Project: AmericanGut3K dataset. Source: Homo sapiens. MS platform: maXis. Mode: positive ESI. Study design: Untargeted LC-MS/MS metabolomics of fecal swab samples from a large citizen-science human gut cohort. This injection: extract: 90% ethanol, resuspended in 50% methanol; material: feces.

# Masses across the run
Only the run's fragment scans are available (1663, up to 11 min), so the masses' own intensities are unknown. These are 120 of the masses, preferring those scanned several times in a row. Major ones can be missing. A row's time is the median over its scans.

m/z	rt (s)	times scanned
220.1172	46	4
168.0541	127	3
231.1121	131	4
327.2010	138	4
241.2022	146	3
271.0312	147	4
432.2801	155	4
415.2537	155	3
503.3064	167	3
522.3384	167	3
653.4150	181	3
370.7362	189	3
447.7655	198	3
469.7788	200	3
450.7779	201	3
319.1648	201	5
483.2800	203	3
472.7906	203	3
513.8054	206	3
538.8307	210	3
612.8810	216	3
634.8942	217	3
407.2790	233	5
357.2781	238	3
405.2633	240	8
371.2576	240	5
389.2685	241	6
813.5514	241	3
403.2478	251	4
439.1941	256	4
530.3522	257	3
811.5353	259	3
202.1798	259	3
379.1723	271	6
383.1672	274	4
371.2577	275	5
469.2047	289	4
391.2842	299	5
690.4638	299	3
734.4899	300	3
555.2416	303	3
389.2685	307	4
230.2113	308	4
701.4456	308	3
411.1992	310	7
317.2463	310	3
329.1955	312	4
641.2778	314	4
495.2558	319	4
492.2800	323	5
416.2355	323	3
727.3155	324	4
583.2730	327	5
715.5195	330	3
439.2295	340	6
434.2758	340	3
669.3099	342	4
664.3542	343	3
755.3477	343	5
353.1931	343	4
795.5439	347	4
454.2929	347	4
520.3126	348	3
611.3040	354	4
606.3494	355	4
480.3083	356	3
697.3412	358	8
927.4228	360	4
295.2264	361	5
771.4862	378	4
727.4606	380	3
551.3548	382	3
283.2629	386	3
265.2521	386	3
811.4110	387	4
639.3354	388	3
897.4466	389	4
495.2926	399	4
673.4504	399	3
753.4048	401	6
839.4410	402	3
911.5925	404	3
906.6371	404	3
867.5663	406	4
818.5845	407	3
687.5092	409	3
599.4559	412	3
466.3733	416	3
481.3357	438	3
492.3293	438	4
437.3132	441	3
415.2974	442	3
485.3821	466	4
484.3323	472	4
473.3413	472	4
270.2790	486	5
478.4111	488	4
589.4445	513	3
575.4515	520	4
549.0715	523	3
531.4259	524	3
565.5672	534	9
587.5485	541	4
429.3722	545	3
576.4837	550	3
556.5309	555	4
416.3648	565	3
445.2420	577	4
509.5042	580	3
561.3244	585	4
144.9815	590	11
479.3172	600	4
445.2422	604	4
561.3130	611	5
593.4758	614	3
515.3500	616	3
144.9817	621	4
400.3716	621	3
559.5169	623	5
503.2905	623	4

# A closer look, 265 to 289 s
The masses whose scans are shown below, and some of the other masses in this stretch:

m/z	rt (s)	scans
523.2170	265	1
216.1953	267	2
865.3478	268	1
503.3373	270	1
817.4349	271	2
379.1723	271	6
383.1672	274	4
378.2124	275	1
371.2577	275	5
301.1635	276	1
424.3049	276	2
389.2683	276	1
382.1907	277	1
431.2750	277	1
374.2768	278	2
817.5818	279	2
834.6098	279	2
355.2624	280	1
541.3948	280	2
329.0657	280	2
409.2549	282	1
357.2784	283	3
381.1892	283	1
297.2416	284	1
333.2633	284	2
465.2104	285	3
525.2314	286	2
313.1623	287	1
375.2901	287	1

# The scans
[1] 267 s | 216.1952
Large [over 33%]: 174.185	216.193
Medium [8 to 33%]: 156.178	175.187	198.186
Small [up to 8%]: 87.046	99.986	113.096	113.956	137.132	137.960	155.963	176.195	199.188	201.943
C12H26NO2+; most likely C12H25NO2 as [M+H]+. No structure assigned. A better scan would help confirm this.
Ranked candidates for C12H25NO2 [M+H]+:
CC(=O)NCCCCCCCCCCO (in silico), p=13%
CCCCCCCCN(CCO)C(C)=O (in silico), p=4%
other, p=83%
Assigned peaks:
137.132 = C10H17+
174.185 = C10H24NO+ (C2H2O lost)
216.193 = precursor

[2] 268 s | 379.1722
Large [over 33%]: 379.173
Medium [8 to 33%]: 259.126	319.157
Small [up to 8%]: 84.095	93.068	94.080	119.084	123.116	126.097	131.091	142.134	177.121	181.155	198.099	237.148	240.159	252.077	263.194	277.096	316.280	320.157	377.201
Composition C18H28NaO7+; not identified further. A better scan would help confirm this.

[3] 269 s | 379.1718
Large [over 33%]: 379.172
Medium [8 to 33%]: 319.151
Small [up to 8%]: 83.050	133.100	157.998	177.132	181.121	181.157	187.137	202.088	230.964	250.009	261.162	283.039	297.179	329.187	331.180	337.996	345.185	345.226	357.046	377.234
Composition C18H28NaO7+; not identified further. A better scan would help confirm this.

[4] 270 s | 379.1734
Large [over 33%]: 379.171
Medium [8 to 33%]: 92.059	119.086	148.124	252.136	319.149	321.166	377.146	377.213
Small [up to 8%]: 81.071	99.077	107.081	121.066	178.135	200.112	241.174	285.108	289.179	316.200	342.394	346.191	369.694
Composition C18H28NaO7+; not identified further. A better scan would help confirm this.

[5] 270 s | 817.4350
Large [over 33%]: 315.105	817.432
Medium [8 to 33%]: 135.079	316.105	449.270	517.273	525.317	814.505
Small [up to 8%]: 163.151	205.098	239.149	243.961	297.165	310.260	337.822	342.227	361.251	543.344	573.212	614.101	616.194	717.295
Composition C42H66NaO14+; not identified further.
Assigned peaks:
239.149 = C10H23O6+
297.165 = C14H26NaO5+
315.105 = C14H19O8+
361.251 = C26H33O+
449.270 = C20H42NaO9+
573.212 = C24H38NaO14+
817.432 = precursor

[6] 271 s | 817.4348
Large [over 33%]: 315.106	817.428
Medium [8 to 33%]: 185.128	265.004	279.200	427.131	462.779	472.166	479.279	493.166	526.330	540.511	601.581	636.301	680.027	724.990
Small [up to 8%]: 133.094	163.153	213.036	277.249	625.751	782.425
Ion formula probably C42H66NaO14+.

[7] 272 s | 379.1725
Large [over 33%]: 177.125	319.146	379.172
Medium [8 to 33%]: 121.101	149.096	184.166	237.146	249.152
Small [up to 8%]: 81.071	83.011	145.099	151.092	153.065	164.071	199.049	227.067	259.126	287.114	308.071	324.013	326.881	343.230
Ion formula probably C18H28NaO7+.

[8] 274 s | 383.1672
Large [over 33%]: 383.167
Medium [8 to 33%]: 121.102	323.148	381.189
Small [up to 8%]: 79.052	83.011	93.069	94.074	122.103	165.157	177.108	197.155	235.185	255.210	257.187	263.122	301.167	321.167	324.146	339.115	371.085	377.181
Ion formula probably C17H28NaO8+. A better scan would help confirm this.

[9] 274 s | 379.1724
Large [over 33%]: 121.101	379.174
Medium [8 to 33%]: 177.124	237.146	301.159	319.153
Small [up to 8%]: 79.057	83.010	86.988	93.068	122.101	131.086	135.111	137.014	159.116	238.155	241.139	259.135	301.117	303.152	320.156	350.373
Low-mass fragments fit 159.116 C12H15+, 121.101 C9H13+.

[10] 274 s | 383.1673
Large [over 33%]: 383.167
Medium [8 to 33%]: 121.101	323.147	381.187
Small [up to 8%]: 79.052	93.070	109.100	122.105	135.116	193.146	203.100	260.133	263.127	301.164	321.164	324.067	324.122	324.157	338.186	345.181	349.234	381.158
C17H28NaO8+; most likely C17H28O8 as [M+Na]+. No structure assigned. Likely class: Carboxylic acids and derivatives.
Assigned peaks:
93.070 = C7H9+
109.100 = C8H13+
121.101 = C9H13+
135.116 = C10H15+
263.127 = C15H19O4+
323.147 = C17H23O6+
383.167 = precursor

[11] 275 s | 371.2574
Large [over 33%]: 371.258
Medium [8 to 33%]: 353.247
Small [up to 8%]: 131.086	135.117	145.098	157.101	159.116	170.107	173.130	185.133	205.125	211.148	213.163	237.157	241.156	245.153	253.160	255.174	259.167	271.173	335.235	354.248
C24H35O3+; most likely C24H38O5 as [M+H-2H2O]+. No structure assigned.

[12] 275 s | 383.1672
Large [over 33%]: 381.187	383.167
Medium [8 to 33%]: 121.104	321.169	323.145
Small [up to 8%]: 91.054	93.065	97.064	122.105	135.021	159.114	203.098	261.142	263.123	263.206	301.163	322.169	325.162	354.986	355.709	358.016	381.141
Ion formula probably C17H28NaO8+. A better scan would help confirm this.

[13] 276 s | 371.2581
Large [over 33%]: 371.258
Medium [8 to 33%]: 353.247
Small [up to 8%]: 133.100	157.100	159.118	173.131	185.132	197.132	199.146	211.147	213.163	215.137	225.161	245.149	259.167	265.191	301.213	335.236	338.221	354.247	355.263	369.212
Composition C24H35O3+; not identified further. Possibly formed in the source.
Assigned peaks:
133.100 = C10H13+
157.100 = C12H13+
173.131 = C13H17+ (C11H18O3 lost)
185.132 = C14H17+ (C10H18O3 lost)
197.132 = C15H17+ (C9H18O3 lost)
211.147 = C16H19+ (C8H16O3 lost)
213.163 = C16H21+ (C8H14O3 lost)
335.236 = C24H31O+ (2 H2O lost)
353.247 = C24H33O2+ (H2O lost)
371.258 = precursor

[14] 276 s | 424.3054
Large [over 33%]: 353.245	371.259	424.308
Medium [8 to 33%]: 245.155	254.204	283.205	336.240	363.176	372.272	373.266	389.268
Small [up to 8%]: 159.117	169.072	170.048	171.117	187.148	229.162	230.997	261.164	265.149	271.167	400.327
Comes out with scan 11, and the two masses fit one molecule, C24H38O5, as [M+H-2H2O]+ there and [M+NH4]+ here. That would make the ion C24H42NO5+.

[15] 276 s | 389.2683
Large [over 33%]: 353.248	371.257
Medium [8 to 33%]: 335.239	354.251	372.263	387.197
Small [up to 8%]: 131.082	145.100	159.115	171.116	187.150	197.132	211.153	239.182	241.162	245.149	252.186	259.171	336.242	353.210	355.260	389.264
Elutes with scan 11, and together they fit one molecule, C24H38O5, as [M+H-2H2O]+ there and [M+H-H2O]+ here. The ion is then C24H37O4+.
Ranked candidates:
3beta-Hydroxy-11-oxo-5beta-chol-8-en-24-oic Acid, CC(CCC(=O)O)C1CCC2C3=C(C(=O)CC21C)C1(C)CCC(O)CC1CC3 as [M+H]+, p=4%
3,12-Diketocholanic acid, CC(CCC(=O)O)C1CCC2C3CCC4CC(=O)CCC4(C)C3CC(=O)C12C as [M+H]+, p=4%
3beta,7alpha,12alpha-Trihydroxychol-5-en-24-oic Acid, CC(CCC(=O)O)C1CCC2C3C(O)C=C4CC(O)CCC4(C)C3CC(O)C12C as [M+H-H2O]+, p=3%
other, p=89%
Assigned peaks:
145.100 = C11H13+
159.115 = C12H15+
171.116 = C13H15+
197.132 = C15H17+ (C9H20O4 lost)
371.257 = C24H35O3+ (H2O lost)
389.264 = precursor

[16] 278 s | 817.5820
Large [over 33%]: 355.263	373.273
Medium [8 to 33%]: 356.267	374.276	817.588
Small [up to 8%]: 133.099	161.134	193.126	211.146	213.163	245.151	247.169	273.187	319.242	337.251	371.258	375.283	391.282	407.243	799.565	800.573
Composition C48H81O10+; not identified further.

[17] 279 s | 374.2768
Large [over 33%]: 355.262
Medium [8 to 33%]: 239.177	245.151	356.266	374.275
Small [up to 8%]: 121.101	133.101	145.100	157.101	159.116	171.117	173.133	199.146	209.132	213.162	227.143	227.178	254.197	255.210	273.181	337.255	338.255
Ion formula probably C24H37O3+. What was isolated is the M+1 isotope of that ion.

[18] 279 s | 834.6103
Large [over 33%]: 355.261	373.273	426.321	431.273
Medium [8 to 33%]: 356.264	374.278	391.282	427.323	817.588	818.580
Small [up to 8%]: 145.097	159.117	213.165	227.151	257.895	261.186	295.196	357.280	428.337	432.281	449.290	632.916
Composition C48H84NO10+; not identified further. Likely class: Steroids and steroid derivatives.
Assigned peaks:
355.261 = C24H35O2+
373.273 = C24H37O3+
391.282 = C24H39O4+
426.321 = C24H44NO5+

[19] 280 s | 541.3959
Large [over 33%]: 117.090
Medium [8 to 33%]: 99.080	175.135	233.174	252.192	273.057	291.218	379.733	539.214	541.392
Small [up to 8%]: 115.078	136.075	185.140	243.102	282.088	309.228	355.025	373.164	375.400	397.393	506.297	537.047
Likely PPG (9), CC(O)COC(C)COC(C)COC(C)COC(C)COC(C)COC(C)COC(C)COC(C)CO (C27H56O10, [M+H]+). Likely class: Organooxygen compounds.
Ranked candidates for C27H56O10 [M+H]+:
PPG (9), CC(O)COC(C)COC(C)COC(C)COC(C)COC(C)COC(C)COC(C)COC(C)CO, p=83%
other, p=17%
Assigned peaks:
99.080 = C6H11O+
117.090 = C6H13O2+
233.174 = C12H25O4+
541.392 = precursor

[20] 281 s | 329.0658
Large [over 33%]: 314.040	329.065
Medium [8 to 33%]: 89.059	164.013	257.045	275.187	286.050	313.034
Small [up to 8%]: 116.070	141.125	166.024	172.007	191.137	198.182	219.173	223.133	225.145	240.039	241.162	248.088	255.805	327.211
Composition C17H13O7+; not identified further.

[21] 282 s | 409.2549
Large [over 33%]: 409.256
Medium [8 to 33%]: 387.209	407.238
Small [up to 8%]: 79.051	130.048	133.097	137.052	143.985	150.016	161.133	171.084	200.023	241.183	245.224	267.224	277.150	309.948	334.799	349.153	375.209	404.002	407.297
Low-mass fragments fit 133.097 C5H13N2O2+.

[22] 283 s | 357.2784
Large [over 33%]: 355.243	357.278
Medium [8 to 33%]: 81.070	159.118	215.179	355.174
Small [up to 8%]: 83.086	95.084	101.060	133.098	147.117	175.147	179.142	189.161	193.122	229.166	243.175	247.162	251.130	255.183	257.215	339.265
Ion formula probably C24H37O2+.

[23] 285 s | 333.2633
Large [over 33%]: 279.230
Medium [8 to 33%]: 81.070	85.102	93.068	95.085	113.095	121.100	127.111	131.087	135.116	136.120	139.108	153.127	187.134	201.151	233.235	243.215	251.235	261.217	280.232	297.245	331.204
C18H37O5+; most likely C18H36O5 as [M+H]+. No structure assigned. A better scan would help confirm this.
Assigned peaks:
81.070 = C6H9+
85.102 = C6H13+
95.085 = C7H11+
113.095 = C7H13O+
121.100 = C9H13+
127.111 = C8H15O+
135.116 = C10H15+
153.127 = C10H17O+
251.235 = C17H31O+
279.230 = C18H31O2+ (3 H2O lost)

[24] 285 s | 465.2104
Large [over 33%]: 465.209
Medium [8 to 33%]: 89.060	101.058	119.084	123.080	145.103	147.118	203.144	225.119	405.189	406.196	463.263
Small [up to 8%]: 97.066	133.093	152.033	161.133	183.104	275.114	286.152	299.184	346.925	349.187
Ion formula probably C22H34NaO9+. A better scan would help confirm this.

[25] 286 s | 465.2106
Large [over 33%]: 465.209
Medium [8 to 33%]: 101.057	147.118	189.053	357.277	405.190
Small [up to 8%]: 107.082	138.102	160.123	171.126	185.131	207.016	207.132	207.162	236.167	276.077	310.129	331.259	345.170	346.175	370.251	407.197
Ion formula probably C22H34NaO9+. A better scan would help confirm this.

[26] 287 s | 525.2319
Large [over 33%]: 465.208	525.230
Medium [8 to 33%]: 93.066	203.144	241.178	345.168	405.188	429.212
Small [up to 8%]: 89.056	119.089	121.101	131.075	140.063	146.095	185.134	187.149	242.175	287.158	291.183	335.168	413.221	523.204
Ion formula probably C24H38NaO11+. A better scan would help confirm this.

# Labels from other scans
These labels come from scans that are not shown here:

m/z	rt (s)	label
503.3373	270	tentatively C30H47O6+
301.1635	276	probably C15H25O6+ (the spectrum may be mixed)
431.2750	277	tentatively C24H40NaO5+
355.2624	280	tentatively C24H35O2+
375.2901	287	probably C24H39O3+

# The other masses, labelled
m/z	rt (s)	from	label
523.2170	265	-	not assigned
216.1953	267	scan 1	probably C12H25NO2 [M+H]+
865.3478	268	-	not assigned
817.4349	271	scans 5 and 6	C42H66NaO14+
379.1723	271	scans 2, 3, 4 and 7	probably C18H28NaO7+
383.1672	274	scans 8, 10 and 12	probably C17H28O8 [M+Na]+
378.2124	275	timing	probably [M+NH4]+ of the molecule that gives 383.1672 (C17H28O8)
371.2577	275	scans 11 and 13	probably C24H38O5 [M+H-2H2O]+
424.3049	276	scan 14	probably C24H42NO5+
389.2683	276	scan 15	C24H37O4+
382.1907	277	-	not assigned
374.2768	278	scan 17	perhaps an isotope peak of C24H37O3+
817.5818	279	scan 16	probably C48H81O10+
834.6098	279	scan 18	C48H84NO10+
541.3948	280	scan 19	likely PPG (9), C27H56O10 [M+H]+, usually a lab contaminant
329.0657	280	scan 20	probably C17H13O7+
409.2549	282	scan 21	not assigned
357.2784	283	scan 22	tentatively C24H37O2+
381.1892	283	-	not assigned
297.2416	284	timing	probably [M+H-2H2O]+ of the molecule that gives 333.2633 (C18H36O5)
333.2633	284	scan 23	probably C18H36O5 [M+H]+
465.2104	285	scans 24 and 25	tentatively C22H34NaO9+
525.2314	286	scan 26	tentatively C24H38NaO11+
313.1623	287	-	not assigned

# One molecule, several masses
- At 274 s, 2 masses probably come from one molecule, C17H28O8: 383.1672 [M+Na]+ and 378.2124 [M+NH4]+.
- At 284 s, 2 masses probably come from one molecule, C18H36O5: 333.2633 [M+H]+ and 297.2416 [M+H-2H2O]+.